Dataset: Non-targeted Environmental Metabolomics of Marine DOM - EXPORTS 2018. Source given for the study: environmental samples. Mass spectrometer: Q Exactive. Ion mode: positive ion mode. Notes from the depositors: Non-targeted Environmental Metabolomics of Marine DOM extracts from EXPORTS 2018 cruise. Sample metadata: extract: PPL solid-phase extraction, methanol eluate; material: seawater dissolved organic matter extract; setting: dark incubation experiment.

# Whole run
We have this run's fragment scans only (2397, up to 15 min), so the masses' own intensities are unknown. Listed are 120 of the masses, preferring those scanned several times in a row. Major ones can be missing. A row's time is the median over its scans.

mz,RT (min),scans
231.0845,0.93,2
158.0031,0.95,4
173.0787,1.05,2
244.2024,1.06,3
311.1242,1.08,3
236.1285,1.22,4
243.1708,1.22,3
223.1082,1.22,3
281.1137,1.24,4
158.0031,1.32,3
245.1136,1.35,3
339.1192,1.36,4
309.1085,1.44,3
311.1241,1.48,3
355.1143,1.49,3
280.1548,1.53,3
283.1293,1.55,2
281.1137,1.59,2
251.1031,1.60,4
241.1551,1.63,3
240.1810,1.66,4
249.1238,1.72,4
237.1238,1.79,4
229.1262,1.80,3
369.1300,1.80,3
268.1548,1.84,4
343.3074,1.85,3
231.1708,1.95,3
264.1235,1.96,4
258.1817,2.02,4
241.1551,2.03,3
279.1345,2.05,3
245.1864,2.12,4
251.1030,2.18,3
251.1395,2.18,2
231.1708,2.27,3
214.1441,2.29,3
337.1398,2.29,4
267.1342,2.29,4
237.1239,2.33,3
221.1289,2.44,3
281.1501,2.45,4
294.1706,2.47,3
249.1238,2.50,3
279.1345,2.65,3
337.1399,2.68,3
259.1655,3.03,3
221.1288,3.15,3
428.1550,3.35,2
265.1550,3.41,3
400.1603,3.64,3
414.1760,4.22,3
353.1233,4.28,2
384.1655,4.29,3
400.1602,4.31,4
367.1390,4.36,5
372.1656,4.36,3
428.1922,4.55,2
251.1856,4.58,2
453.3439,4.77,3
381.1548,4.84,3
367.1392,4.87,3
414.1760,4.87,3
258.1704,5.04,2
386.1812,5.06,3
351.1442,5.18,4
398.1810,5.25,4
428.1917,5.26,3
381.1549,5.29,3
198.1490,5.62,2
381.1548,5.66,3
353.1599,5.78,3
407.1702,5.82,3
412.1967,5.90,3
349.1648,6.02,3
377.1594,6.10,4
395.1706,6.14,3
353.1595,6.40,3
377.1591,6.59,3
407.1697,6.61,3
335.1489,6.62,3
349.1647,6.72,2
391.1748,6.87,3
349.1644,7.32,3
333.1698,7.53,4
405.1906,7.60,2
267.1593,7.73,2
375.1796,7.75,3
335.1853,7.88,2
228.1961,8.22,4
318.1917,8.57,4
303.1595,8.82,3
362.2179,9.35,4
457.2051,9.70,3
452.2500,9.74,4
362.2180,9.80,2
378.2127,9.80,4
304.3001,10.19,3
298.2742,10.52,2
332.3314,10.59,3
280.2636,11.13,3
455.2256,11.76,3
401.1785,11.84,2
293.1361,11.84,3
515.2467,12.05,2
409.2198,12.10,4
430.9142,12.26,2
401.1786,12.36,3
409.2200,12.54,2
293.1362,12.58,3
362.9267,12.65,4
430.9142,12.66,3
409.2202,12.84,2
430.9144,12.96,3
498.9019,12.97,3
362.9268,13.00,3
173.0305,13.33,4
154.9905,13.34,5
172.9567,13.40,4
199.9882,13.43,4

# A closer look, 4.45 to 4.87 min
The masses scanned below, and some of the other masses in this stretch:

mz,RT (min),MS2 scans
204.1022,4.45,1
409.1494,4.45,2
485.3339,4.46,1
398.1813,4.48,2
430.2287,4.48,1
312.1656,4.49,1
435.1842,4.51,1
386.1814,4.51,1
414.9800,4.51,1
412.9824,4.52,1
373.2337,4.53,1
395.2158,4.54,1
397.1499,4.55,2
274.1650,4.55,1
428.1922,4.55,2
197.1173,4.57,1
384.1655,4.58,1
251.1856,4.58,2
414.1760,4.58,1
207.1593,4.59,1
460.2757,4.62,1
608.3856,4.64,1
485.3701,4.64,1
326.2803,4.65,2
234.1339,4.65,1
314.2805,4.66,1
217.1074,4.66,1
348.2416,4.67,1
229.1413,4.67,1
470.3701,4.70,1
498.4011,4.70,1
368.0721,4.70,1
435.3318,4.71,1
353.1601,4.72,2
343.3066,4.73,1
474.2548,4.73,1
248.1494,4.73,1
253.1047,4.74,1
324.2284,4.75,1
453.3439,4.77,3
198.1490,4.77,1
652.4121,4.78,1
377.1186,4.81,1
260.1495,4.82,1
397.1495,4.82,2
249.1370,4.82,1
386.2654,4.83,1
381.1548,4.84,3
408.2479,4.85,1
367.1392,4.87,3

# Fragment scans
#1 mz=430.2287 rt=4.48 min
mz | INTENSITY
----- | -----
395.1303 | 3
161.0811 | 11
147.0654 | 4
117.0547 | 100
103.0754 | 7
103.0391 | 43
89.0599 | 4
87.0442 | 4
[M+NH4]+ of C17H32O11, probably COC(=O)COCCOCCOCCOCCOCCOCCOCC(=O)O. (p = 0.74).
Ranked candidates for C17H32O11 [M+NH4]+: COC(=O)COCCOCCOCCOCCOCCOCCOCC(=O)O 0.74 | other 0.26
Peaks: 103.0391 = C4H7O3+ | 103.0754 = C5H11O2+ | 117.0547 = C5H9O3+ (piece *CCOCC(=O)OC) | 147.0654 = C6H11O4+ | 161.0811 = C7H13O4+ (piece *CCOCCOCC(=O)OC)

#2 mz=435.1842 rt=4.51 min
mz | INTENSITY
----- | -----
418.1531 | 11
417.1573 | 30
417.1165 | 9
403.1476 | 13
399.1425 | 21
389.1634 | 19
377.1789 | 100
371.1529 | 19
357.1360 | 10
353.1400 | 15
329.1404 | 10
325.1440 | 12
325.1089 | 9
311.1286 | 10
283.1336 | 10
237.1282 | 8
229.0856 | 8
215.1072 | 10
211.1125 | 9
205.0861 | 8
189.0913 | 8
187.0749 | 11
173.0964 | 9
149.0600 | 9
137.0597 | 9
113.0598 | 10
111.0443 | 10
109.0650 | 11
Comes out with scan 1, and the two masses fit one molecule, C17H32O11, as [M+NH4]+ there and [M+Na]+ here. Without that clue: Losses from the precursor: C6H6 to 357.1360. Small ions: 113.0598 C6H9O2+, 111.0443 C6H7O2+, 109.0650 C7H9O+.

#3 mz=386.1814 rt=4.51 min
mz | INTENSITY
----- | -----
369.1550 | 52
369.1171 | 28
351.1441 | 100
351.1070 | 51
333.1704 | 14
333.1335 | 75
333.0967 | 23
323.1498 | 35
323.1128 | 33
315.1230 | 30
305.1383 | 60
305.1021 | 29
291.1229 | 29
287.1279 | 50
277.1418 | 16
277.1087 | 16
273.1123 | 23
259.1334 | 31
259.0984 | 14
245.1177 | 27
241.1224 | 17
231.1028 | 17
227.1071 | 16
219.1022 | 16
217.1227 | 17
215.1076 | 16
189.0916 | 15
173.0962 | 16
Ion formula C18H28NO8+; adduct and structure open. (p = 1.00).
Peaks: 173.0962 = C12H13O+ | 189.0916 = C12H13O2+ (C6H15NO6 lost) | 217.1227 = C14H17O2+ (C4H11NO6 lost) | 219.1022 = C13H15O3+ (C5H13NO5 lost) | 227.1071 = C15H15O2+ | 241.1224 = C16H17O2+ | 245.1177 = C15H17O3+ | 259.1334 = C16H19O3+ | 273.1123 = C16H17O4+ | 287.1279 = C17H19O4+ | 291.1229 = C16H19O5+ | 305.1021 = C16H17O6+ | 305.1383 = C17H21O5+ | 315.1230 = C18H19O5+ | 323.1128 = C16H19O7+ | 323.1498 = C17H23O6+ (CH5NO2 lost) | 333.1335 = C18H21O6+ (2 H2O + NH3 lost) | 351.1441 = C18H23O7+ (H2O + NH3 lost) | 369.1550 = C18H25O8+ (NH3 lost)

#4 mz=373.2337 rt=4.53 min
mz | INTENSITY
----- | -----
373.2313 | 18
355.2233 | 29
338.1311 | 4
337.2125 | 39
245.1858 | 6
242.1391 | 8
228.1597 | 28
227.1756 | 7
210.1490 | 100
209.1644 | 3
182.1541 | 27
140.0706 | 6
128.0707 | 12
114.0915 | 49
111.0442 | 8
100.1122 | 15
Tentatively O=C(O)CCCCC(=O)NCCCCCCNC(=O)CCCCC(=O)O or a related isomer (C18H32N2O6, [M+H]+). (p = 0.51).
Ranked candidates for C18H32N2O6 [M+H]+: O=C(O)CCCCC(=O)NCCCCCCNC(=O)CCCCC(=O)O 0.25 | other 0.75
Peaks: 100.1122 = C6H14N+ | 111.0442 = C6H7O2+ | 114.0915 = C6H12NO+ | 128.0707 = C6H10NO2+ | 140.0706 = C7H10NO2+ | 182.1541 = C11H20NO+ (C7H13NO5 lost) | 210.1490 = C12H20NO2+ (C6H13NO4 lost) | 227.1756 = C12H23N2O2+ (C6H10O4 lost) | 228.1597 = C12H22NO3+ (C6H11NO3 lost) | 242.1391 = C12H20NO4+ (C6H13NO2 lost) | 245.1858 = C12H25N2O3+ (C6H8O3 lost) | 337.2125 = C18H29N2O4+ (2 H2O lost) | 355.2233 = C18H31N2O5+ (H2O lost) | 373.2313 = precursor

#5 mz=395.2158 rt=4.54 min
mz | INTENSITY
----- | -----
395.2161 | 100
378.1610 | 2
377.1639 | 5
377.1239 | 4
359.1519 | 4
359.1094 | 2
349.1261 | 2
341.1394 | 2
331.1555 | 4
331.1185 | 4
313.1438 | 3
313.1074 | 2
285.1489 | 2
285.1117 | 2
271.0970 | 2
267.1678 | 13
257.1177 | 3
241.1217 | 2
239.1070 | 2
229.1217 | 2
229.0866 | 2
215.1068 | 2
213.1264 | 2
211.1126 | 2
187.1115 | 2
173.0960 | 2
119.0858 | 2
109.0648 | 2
Comes out with scan 4, and together they fit one molecule, C18H32N2O6, as [M+H]+ there and [M+Na]+ here. So this ion is probably C18H32N2NaO6+.

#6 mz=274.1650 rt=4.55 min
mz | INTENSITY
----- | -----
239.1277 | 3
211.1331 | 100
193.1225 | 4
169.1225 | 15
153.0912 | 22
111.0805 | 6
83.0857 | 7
Ion formula C13H24NO5+; adduct and structure open. (p = 1.00).
Peaks: 83.0857 = C6H11+ (C7H13NO5 lost) | 111.0805 = C7H11O+ (C6H13NO4 lost) | 153.0912 = C9H13O2+ (C4H11NO3 lost) | 169.1225 = C10H17O2+ (C3H7NO3 lost) | 193.1225 = C12H17O2+ | 211.1331 = C12H19O3+ (CH5NO2 lost)

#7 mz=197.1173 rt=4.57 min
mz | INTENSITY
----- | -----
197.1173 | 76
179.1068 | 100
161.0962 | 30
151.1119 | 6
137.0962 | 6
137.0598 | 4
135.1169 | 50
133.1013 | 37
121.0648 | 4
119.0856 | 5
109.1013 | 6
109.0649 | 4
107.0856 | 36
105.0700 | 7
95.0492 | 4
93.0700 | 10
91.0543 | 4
[M+H]+, C11H16O3, CC1(C)CC(O)CC2(C)OC(=O)C=C12, Loliolide [level 2] Isomers are not excluded.
Peaks: 91.0543 = C7H7+ (C4H10O3 lost) | 93.0700 = C7H9+ (C4H8O3 lost) | 95.0492 = C6H7O+ (C5H10O2 lost) | 105.0700 = C8H9+ (C3H8O3 lost) | 107.0856 = C8H11+ (C3H6O3 lost) | 109.0649 = C7H9O+ (C4H8O2 lost) | 109.1013 = C8H13+ (C3H4O3 lost) | 119.0856 = C9H11+ (C2H6O3 lost) | 121.0648 = C8H9O+ (C3H8O2 lost) | 133.1013 = C10H13+ (CH2O2 + H2O lost) | 135.1169 = C10H15+ (CH2O3 lost) | 137.0598 = C8H9O2+ (C3H8O lost) | 137.0962 = C9H13O+ (C2H4O2 lost) | 151.1119 = C10H15O+ (CH2O2 lost) | 161.0962 = C11H13O+ (2 H2O lost) | 179.1068 = C11H15O2+ (H2O lost) | 197.1173 = precursor

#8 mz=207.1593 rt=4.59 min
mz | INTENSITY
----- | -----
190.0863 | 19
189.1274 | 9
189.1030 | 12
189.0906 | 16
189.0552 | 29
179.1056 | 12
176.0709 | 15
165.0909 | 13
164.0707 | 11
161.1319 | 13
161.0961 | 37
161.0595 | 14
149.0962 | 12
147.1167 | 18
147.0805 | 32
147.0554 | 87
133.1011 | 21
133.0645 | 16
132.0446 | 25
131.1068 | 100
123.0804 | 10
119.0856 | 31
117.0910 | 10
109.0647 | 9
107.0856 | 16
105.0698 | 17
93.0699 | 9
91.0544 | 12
Likely formula C10H22O4 ([M+H]+, ion C10H23O4+).

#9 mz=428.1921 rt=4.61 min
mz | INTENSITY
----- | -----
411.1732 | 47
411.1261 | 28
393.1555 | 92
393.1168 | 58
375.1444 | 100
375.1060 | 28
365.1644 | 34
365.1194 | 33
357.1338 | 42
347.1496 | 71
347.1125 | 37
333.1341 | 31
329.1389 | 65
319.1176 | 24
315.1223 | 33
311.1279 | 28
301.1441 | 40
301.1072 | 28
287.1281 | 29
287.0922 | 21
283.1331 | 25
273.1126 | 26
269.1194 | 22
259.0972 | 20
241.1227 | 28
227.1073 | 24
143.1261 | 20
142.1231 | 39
Ion formula C20H30NO9+; adduct and structure open. (p = 1.00).
Peaks: 227.1073 = C15H15O2+ | 283.1331 = C18H19O3+ | 287.1281 = C17H19O4+ | 301.1072 = C17H17O5+ | 301.1441 = C18H21O4+ | 311.1279 = C19H19O4+ | 315.1223 = C18H19O5+ | 319.1176 = C17H19O6+ | 329.1389 = C19H21O5+ | 333.1341 = C18H21O6+ | 347.1125 = C18H19O7+ | 347.1496 = C19H23O6+ | 357.1338 = C20H21O6+ | 375.1444 = C20H23O7+ (2 H2O + NH3 lost) | 393.1555 = C20H25O8+ (H2O + NH3 lost)

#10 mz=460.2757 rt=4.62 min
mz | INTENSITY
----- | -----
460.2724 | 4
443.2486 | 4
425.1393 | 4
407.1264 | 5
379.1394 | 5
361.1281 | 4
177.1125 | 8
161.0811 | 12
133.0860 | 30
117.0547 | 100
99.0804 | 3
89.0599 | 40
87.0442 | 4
[M+NH4]+ of C19H38O11, probably COC(=O)COCCOCCOCCOCCOCCOCCOCCOCCO. (p = 0.72).
Ranked candidates for C19H38O11 [M+NH4]+: COC(=O)COCCOCCOCCOCCOCCOCCOCCOCCO 0.72 | O=C(O)CCOCCOCCOCCOCCOCCOCCOCCOCCO 0.05 | other 0.23
Peaks: 87.0442 = C4H7O2+ | 89.0599 = C4H9O2+ (piece *CCOCCO) | 117.0547 = C5H9O3+ | 133.0860 = C6H13O3+ (piece *CCOCCOCCO) | 161.0811 = C7H13O4+ | 177.1125 = C8H17O4+ (piece *CCOCCOCCOCCO) | 443.2486 = C19H39O11+ (NH3 lost) | 460.2724 = precursor

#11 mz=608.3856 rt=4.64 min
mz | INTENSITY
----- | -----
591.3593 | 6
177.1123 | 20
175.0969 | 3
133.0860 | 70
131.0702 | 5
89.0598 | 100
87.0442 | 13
Formula C26H54O14, ion [M+NH4]+. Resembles HO-PEG13-OH (OCCOCCOCCOCCOCCOCCOCCOCCOCCOCCOCCOCCOCCO) but not peak for peak; possibly an isomer.
Peaks: 87.0442 = C4H7O2+ | 89.0598 = C4H9O2+ | 133.0860 = C6H13O3+ | 177.1123 = C8H17O4+

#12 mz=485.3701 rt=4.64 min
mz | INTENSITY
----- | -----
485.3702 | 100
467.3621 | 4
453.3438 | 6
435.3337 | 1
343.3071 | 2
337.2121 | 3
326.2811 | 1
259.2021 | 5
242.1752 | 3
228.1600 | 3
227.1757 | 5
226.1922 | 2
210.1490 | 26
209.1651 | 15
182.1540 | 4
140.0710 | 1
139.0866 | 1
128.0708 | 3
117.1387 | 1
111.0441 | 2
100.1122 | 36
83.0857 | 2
Likely formula C25H48N4O5 ([M+H]+, ion C25H49N4O5+). (p = 1.00).
Peaks: 83.0857 = C6H11+ | 100.1122 = C6H14N+ | 111.0441 = C6H7O2+ | 128.0708 = C6H10NO2+ | 182.1540 = C11H20NO+ | 209.1651 = C12H21N2O+ | 210.1490 = C12H20NO2+ | 226.1922 = C12H24N3O+ | 227.1757 = C12H23N2O2+ | 228.1600 = C12H22NO3+ | 242.1752 = C13H24NO3+ | 259.2021 = C13H27N2O3+ | 343.3071 = C18H39N4O2+ (C7H10O3 lost) | 435.3337 = C24H43N4O3+ | 453.3438 = C24H45N4O4+ (CH4O lost) | 485.3702 = precursor

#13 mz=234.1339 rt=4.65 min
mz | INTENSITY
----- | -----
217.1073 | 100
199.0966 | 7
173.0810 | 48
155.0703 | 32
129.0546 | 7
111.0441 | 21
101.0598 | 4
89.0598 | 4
Ion formula C10H20NO5+; adduct and structure open. (p = 1.00).
Peaks: 89.0598 = C4H9O2+ (C6H11NO3 lost) | 111.0441 = C6H7O2+ | 129.0546 = C6H9O3+ (C4H11NO2 lost) | 155.0703 = C8H11O3+ | 173.0810 = C8H13O4+ (C2H7NO lost) | 199.0966 = C10H15O4+ (H2O + NH3 lost) | 217.1073 = C10H17O5+ (NH3 lost)

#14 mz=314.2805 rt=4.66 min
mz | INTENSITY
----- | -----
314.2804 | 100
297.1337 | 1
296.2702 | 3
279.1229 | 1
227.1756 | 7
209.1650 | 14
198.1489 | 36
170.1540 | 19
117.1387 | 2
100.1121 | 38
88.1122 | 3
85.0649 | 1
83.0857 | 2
Likely formula C17H35N3O2 ([M+H]+, ion C17H36N3O2+). (p = 0.98).
Ranked candidates for C17H35N3O2 [M+H]+: CCCCCNC(=O)CCCCC(=O)NCCCCCCN (in silico) 0.20 | other 0.80
Peaks: 83.0857 = C6H11+ | 88.1122 = C5H14N+ | 100.1121 = C6H14N+ | 117.1387 = C6H17N2+ (C11H19NO2 lost) | 170.1540 = C10H20NO+ (C7H16N2O lost) | 198.1489 = C11H20NO2+ (C6H16N2 lost) | 227.1756 = C12H23N2O2+ (C5H13N lost) | 296.2702 = C17H34N3O+ (H2O lost) | 314.2804 = precursor

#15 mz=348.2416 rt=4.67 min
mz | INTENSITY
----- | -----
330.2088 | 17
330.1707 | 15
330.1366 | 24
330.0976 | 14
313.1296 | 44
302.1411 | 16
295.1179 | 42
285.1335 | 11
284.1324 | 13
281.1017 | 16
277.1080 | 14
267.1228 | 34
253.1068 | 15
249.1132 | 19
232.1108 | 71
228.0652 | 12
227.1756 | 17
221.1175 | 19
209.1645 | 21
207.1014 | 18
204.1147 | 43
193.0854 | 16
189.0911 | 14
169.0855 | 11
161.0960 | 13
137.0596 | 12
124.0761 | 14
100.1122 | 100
Small ions: 124.0761 C7H10NO+, 100.1122 C6H14N+.

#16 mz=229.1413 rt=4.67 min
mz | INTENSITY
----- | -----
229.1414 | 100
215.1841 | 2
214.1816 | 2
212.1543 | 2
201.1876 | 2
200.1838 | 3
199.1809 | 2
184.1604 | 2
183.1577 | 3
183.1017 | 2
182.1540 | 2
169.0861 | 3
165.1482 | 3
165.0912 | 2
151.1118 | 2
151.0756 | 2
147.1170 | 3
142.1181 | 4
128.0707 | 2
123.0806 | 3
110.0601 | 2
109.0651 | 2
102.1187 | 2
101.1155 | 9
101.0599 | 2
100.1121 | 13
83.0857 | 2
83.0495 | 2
Comes out with scan 8, and together they fit one molecule, C10H22O4, as [M+H]+ there and [M+Na]+ here. So this ion is probably C10H22NaO4+.

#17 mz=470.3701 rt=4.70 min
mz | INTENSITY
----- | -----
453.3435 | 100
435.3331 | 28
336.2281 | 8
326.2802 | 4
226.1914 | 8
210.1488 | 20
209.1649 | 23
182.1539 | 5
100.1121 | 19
[M+NH4]+ of C24H44N4O4; best candidate, uncertain: O=C1CCCCC(=O)NCCCCCCNC(=O)CCCCC(=O)NCCCCCCN1. (p = 0.68).
Ranked candidates for C24H44N4O4 [M+NH4]+: O=C1CCCCC(=O)NCCCCCCNC(=O)CCCCC(=O)NCCCCCCN1 0.68 | other 0.32
Peaks: 100.1121 = C6H14N+ | 182.1539 = C11H20NO+ | 209.1649 = C12H21N2O+ | 210.1488 = C12H20NO2+ | 226.1914 = C12H24N3O+ | 326.2802 = C18H36N3O2+ (C6H12N2O2 lost) | 435.3331 = C24H43N4O3+ (H2O + NH3 lost) | 453.3435 = C24H45N4O4+ (NH3 lost)

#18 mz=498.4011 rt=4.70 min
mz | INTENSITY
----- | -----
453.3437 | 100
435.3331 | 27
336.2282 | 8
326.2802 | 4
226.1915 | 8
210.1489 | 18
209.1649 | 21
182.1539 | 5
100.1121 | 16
Ion formula probably C25H56NO8+. This spectrum alone may not be enough to confirm it. (p = 0.61).
Ranked candidates for C25H52O8 [M+NH4]+: CCCCCCCCCCCOCCOCCOCCOCCOCCOCCOCCO 0.35 | other 0.65
Peaks: 182.1539 = C11H20NO+ | 210.1489 = C12H20NO2+ | 435.3331 = C23H47O7+ | 453.3437 = C23H49O8+ (C2H7N lost)

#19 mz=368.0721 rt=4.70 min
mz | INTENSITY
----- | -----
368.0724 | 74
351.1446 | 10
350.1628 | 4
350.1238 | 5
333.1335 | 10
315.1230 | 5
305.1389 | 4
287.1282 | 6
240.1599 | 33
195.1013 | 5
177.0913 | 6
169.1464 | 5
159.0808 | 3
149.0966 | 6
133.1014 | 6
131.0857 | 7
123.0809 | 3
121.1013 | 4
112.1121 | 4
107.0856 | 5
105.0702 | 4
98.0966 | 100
Small ions: 149.0966 C10H13O+, 133.1014 C10H13+, 131.0857 C10H11+, 107.0856 C8H11+, 98.0966 C6H12N+.

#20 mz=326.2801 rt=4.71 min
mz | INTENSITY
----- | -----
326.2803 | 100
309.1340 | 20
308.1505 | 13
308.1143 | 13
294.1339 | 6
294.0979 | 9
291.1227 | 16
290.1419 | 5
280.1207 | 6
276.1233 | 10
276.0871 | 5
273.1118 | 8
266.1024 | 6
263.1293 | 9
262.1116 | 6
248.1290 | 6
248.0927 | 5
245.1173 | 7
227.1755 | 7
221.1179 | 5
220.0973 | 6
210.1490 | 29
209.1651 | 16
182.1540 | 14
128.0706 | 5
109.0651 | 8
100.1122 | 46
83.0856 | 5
Ion formula C18H36N3O2+; adduct and structure open. A better scan would help confirm this.

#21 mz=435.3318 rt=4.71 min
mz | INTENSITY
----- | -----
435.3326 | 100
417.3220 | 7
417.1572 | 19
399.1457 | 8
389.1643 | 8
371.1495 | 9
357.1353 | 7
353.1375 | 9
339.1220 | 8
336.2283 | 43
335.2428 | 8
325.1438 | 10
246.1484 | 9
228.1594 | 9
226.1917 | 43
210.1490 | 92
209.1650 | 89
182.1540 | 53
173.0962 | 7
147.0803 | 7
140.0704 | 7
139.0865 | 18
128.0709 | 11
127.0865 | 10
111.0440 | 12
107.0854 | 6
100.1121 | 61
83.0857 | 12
Appears at about the same time as scan 17, and the two masses fit one molecule, C24H44N4O4, as [M+NH4]+ there and [M+H-H2O]+ here. The ion is then C24H43N4O3+.
Peaks: 83.0857 = C6H11+ | 100.1121 = C6H14N+ | 107.0854 = C8H11+ | 111.0440 = C6H7O2+ | 127.0865 = C6H11N2O+ | 128.0709 = C6H10NO2+ | 139.0865 = C7H11N2O+ | 140.0704 = C7H10NO2+ | 147.0803 = C10H11O+ | 173.0962 = C12H13O+ | 182.1540 = C11H20NO+ | 209.1650 = C12H21N2O+ | 210.1490 = C12H20NO2+ | 226.1917 = C12H24N3O+ | 228.1594 = C12H22NO3+ | 246.1484 = C15H20NO2+ (C9H23N3O lost) | 336.2283 = C18H30N3O3+ (C6H13N lost) | 417.3220 = C24H41N4O2+ (H2O lost) | 435.3326 = precursor

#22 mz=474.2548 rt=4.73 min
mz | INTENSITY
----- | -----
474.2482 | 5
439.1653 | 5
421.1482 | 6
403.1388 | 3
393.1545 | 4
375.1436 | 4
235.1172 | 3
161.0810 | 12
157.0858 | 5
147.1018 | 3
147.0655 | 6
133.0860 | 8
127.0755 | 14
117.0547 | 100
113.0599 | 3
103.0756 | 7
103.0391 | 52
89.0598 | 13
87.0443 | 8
Tentatively COC(=O)COCCOCCOCCOCCOCCOCCOCCOCC(=O)O or a related isomer (C19H36O12, [M+NH4]+). (p = 0.51).
Ranked candidates for C19H36O12 [M+NH4]+: COC(=O)COCCOCCOCCOCCOCCOCCOCCOCC(=O)O 0.21 | other 0.79
Peaks: 87.0443 = C4H7O2+ | 89.0598 = C4H9O2+ | 103.0391 = C4H7O3+ | 103.0756 = C5H11O2+ | 117.0547 = C5H9O3+ | 127.0755 = C7H11O2+ | 133.0860 = C6H13O3+ | 147.0655 = C6H11O4+ | 157.0858 = C8H13O3+ | 161.0810 = C7H13O4+

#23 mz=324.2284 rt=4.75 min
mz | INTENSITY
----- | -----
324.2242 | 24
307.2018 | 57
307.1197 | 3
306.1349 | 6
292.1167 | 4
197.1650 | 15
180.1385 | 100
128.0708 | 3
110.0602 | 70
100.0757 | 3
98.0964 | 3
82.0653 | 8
Ion formula C17H30N3O3+; adduct and structure open. (p = 0.97).
Peaks: 82.0653 = C5H8N+ | 110.0602 = C6H8NO+ | 180.1385 = C11H18NO+ (C6H12N2O2 lost) | 197.1650 = C11H21N2O+ (C6H9NO2 lost) | 307.2018 = C17H27N2O3+ (NH3 lost)

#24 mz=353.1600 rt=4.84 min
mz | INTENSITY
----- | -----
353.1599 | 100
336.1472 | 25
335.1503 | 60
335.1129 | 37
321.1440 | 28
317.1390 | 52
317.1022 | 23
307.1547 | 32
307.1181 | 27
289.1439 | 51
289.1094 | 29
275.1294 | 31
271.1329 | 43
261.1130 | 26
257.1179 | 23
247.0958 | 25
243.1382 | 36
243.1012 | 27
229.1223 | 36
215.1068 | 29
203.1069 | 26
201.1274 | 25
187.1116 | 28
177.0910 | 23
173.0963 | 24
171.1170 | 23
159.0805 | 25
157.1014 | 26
Likely formula C18H24O7 ([M+H]+, ion C18H25O7+). (p = 0.96).
Peaks: 157.1014 = C12H13+ (C6H12O7 lost) | 159.0805 = C11H11O+ (C7H14O6 lost) | 171.1170 = C13H15+ (C5H10O7 lost) | 173.0963 = C12H13O+ (C6H12O6 lost) | 177.0910 = C11H13O2+ (C7H12O5 lost) | 187.1116 = C13H15O+ (C5H10O6 lost) | 201.1274 = C14H17O+ (C4H8O6 lost) | 203.1069 = C13H15O2+ (C5H10O5 lost) | 215.1068 = C14H15O2+ (C4H10O5 lost) | 229.1223 = C15H17O2+ (C3H8O5 lost) | 243.1012 = C15H15O3+ | 243.1382 = C16H19O2+ (C2H6O5 lost) | 247.0958 = C14H15O4+ (C4H10O3 lost) | 257.1179 = C16H17O3+ | 261.1130 = C15H17O4+ (C3H8O3 lost) | 271.1329 = C17H19O3+ | 289.1439 = C17H21O4+ (CH2O2 + H2O lost) | 307.1181 = C16H19O6+ (C2H6O lost) | 307.1547 = C17H23O5+ (CH2O2 lost) | 317.1390 = C18H21O5+ (2 H2O lost) | 353.1599 = precursor

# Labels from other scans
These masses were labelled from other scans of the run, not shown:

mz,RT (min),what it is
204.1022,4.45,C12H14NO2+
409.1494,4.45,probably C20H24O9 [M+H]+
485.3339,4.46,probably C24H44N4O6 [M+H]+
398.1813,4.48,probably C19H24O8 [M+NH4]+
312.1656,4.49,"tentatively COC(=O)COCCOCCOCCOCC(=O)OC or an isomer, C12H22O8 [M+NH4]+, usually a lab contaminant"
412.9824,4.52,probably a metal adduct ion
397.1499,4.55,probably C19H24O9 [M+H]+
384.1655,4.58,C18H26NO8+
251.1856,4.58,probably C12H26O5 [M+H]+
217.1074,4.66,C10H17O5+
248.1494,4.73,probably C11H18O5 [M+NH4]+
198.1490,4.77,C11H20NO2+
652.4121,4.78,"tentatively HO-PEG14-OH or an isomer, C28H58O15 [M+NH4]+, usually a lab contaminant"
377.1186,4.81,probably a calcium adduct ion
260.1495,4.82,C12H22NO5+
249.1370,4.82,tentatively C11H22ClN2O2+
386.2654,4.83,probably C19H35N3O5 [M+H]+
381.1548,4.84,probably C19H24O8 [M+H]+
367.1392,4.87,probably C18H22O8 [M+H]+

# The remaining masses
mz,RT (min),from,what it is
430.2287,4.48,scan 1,"likely COC(=O)COCCOCCOCCOCCOCCOCCOCC(=O)O, C17H32O11 [M+NH4]+, usually a lab contaminant"
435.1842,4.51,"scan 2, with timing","probably [M+Na]+ of the molecule that gives 430.2287 (likely COC(=O)COCCOCCOCCOCCOCCOCCOCC(=O)O), usually a lab contaminant"
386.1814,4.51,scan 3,C18H28NO8+
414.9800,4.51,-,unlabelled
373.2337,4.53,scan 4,"tentatively O=C(O)CCCCC(=O)NCCCCCCNC(=O)CCCCC(=O)O or an isomer, C18H32N2O6 [M+H]+, usually a lab contaminant"
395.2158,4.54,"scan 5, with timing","probably [M+Na]+ of the molecule that gives 373.2337 (tentatively O=C(O)CCCCC(=O)NCCCCCCNC(=O)CCCCC(=O)O or an isomer), usually a lab contaminant"
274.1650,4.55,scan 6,C13H24NO5+
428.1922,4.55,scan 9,C20H30NO9+
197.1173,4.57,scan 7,"putatively Loliolide, C11H16O3 [M+H]+"
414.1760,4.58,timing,probably [M+NH4]+ of the molecule that gives 397.1499 (C19H24O9)
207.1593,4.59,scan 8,probably C10H22O4 [M+H]+
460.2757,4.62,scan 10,"likely COC(=O)COCCOCCOCCOCCOCCOCCOCCOCCO, C19H38O11 [M+NH4]+, usually a lab contaminant"
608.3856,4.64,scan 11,"tentatively HO-PEG13-OH or an isomer, C26H54O14 [M+NH4]+, usually a lab contaminant"
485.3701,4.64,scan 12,probably C25H48N4O5 [M+H]+
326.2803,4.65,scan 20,probably C18H36N3O2+
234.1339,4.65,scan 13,C10H20NO5+
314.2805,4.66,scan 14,probably C17H35N3O2 [M+H]+
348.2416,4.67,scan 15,unlabelled
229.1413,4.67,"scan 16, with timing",probably [M+Na]+ of the molecule that gives 207.1593 (C10H22O4)
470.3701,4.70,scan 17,"tentatively O=C1CCCCC(=O)NCCCCCCNC(=O)CCCCC(=O)NCCCCCCN1, C24H44N4O4 [M+NH4]+, usually a lab contaminant"
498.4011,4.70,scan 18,tentatively C25H56NO8+
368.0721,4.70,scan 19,unlabelled
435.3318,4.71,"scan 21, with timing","probably [M+H-H2O]+ of the molecule that gives 470.3701 (tentatively O=C1CCCCC(=O)NCCCCCCNC(=O)CCCCC(=O)NCCCCCCN1), usually a lab contaminant"
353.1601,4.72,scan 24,probably C18H24O7 [M+H]+
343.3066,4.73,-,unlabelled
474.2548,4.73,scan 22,"tentatively COC(=O)COCCOCCOCCOCCOCCOCCOCCOCC(=O)O or an isomer, C19H36O12 [M+NH4]+, usually a lab contaminant"
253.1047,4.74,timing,probably [M+Na]+ of the molecule that gives 248.1494 (C11H18O5)
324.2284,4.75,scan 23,C17H30N3O3+
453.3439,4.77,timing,"probably [M+H]+ of the molecule that gives 470.3701 (tentatively O=C1CCCCC(=O)NCCCCCCNC(=O)CCCCC(=O)NCCCCCCN1), usually a lab contaminant"
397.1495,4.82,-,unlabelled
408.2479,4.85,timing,probably [M+Na]+ of the molecule that gives 386.2654 (C19H35N3O5)

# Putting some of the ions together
- At 4.48 min, 2 masses probably come from one molecule, likely COC(=O)COCCOCCOCCOCCOCCOCCOCC(=O)O (C17H32O11), usually a lab contaminant: 430.2287 [M+NH4]+ and 435.1842 [M+Na]+.
- At 4.53 min, 2 masses probably come from one molecule, tentatively O=C(O)CCCCC(=O)NCCCCCCNC(=O)CCCCC(=O)O or an isomer (C18H32N2O6), usually a lab contaminant: 373.2337 [M+H]+ and 395.2158 [M+Na]+.
- At 4.55 min, 2 masses probably come from one molecule, C19H24O9: 397.1499 [M+H]+ and 414.1760 [M+NH4]+.
- At 4.59 min, 2 masses probably come from one molecule, C10H22O4: 207.1593 [M+H]+ and 229.1413 [M+Na]+.
- At 4.70 min, 3 masses probably come from one molecule, tentatively O=C1CCCCC(=O)NCCCCCCNC(=O)CCCCC(=O)NCCCCCCN1 (C24H44N4O4), usually a lab contaminant: 470.3701 [M+NH4]+, 453.3439 [M+H]+ and 435.3318 [M+H-H2O]+.
- At 4.73 min, 2 masses probably come from one molecule, C11H18O5: 248.1494 [M+NH4]+ and 253.1047 [M+Na]+.
- At 4.83 min, 2 masses probably come from one molecule, C19H35N3O5: 386.2654 [M+H]+ and 408.2479 [M+Na]+.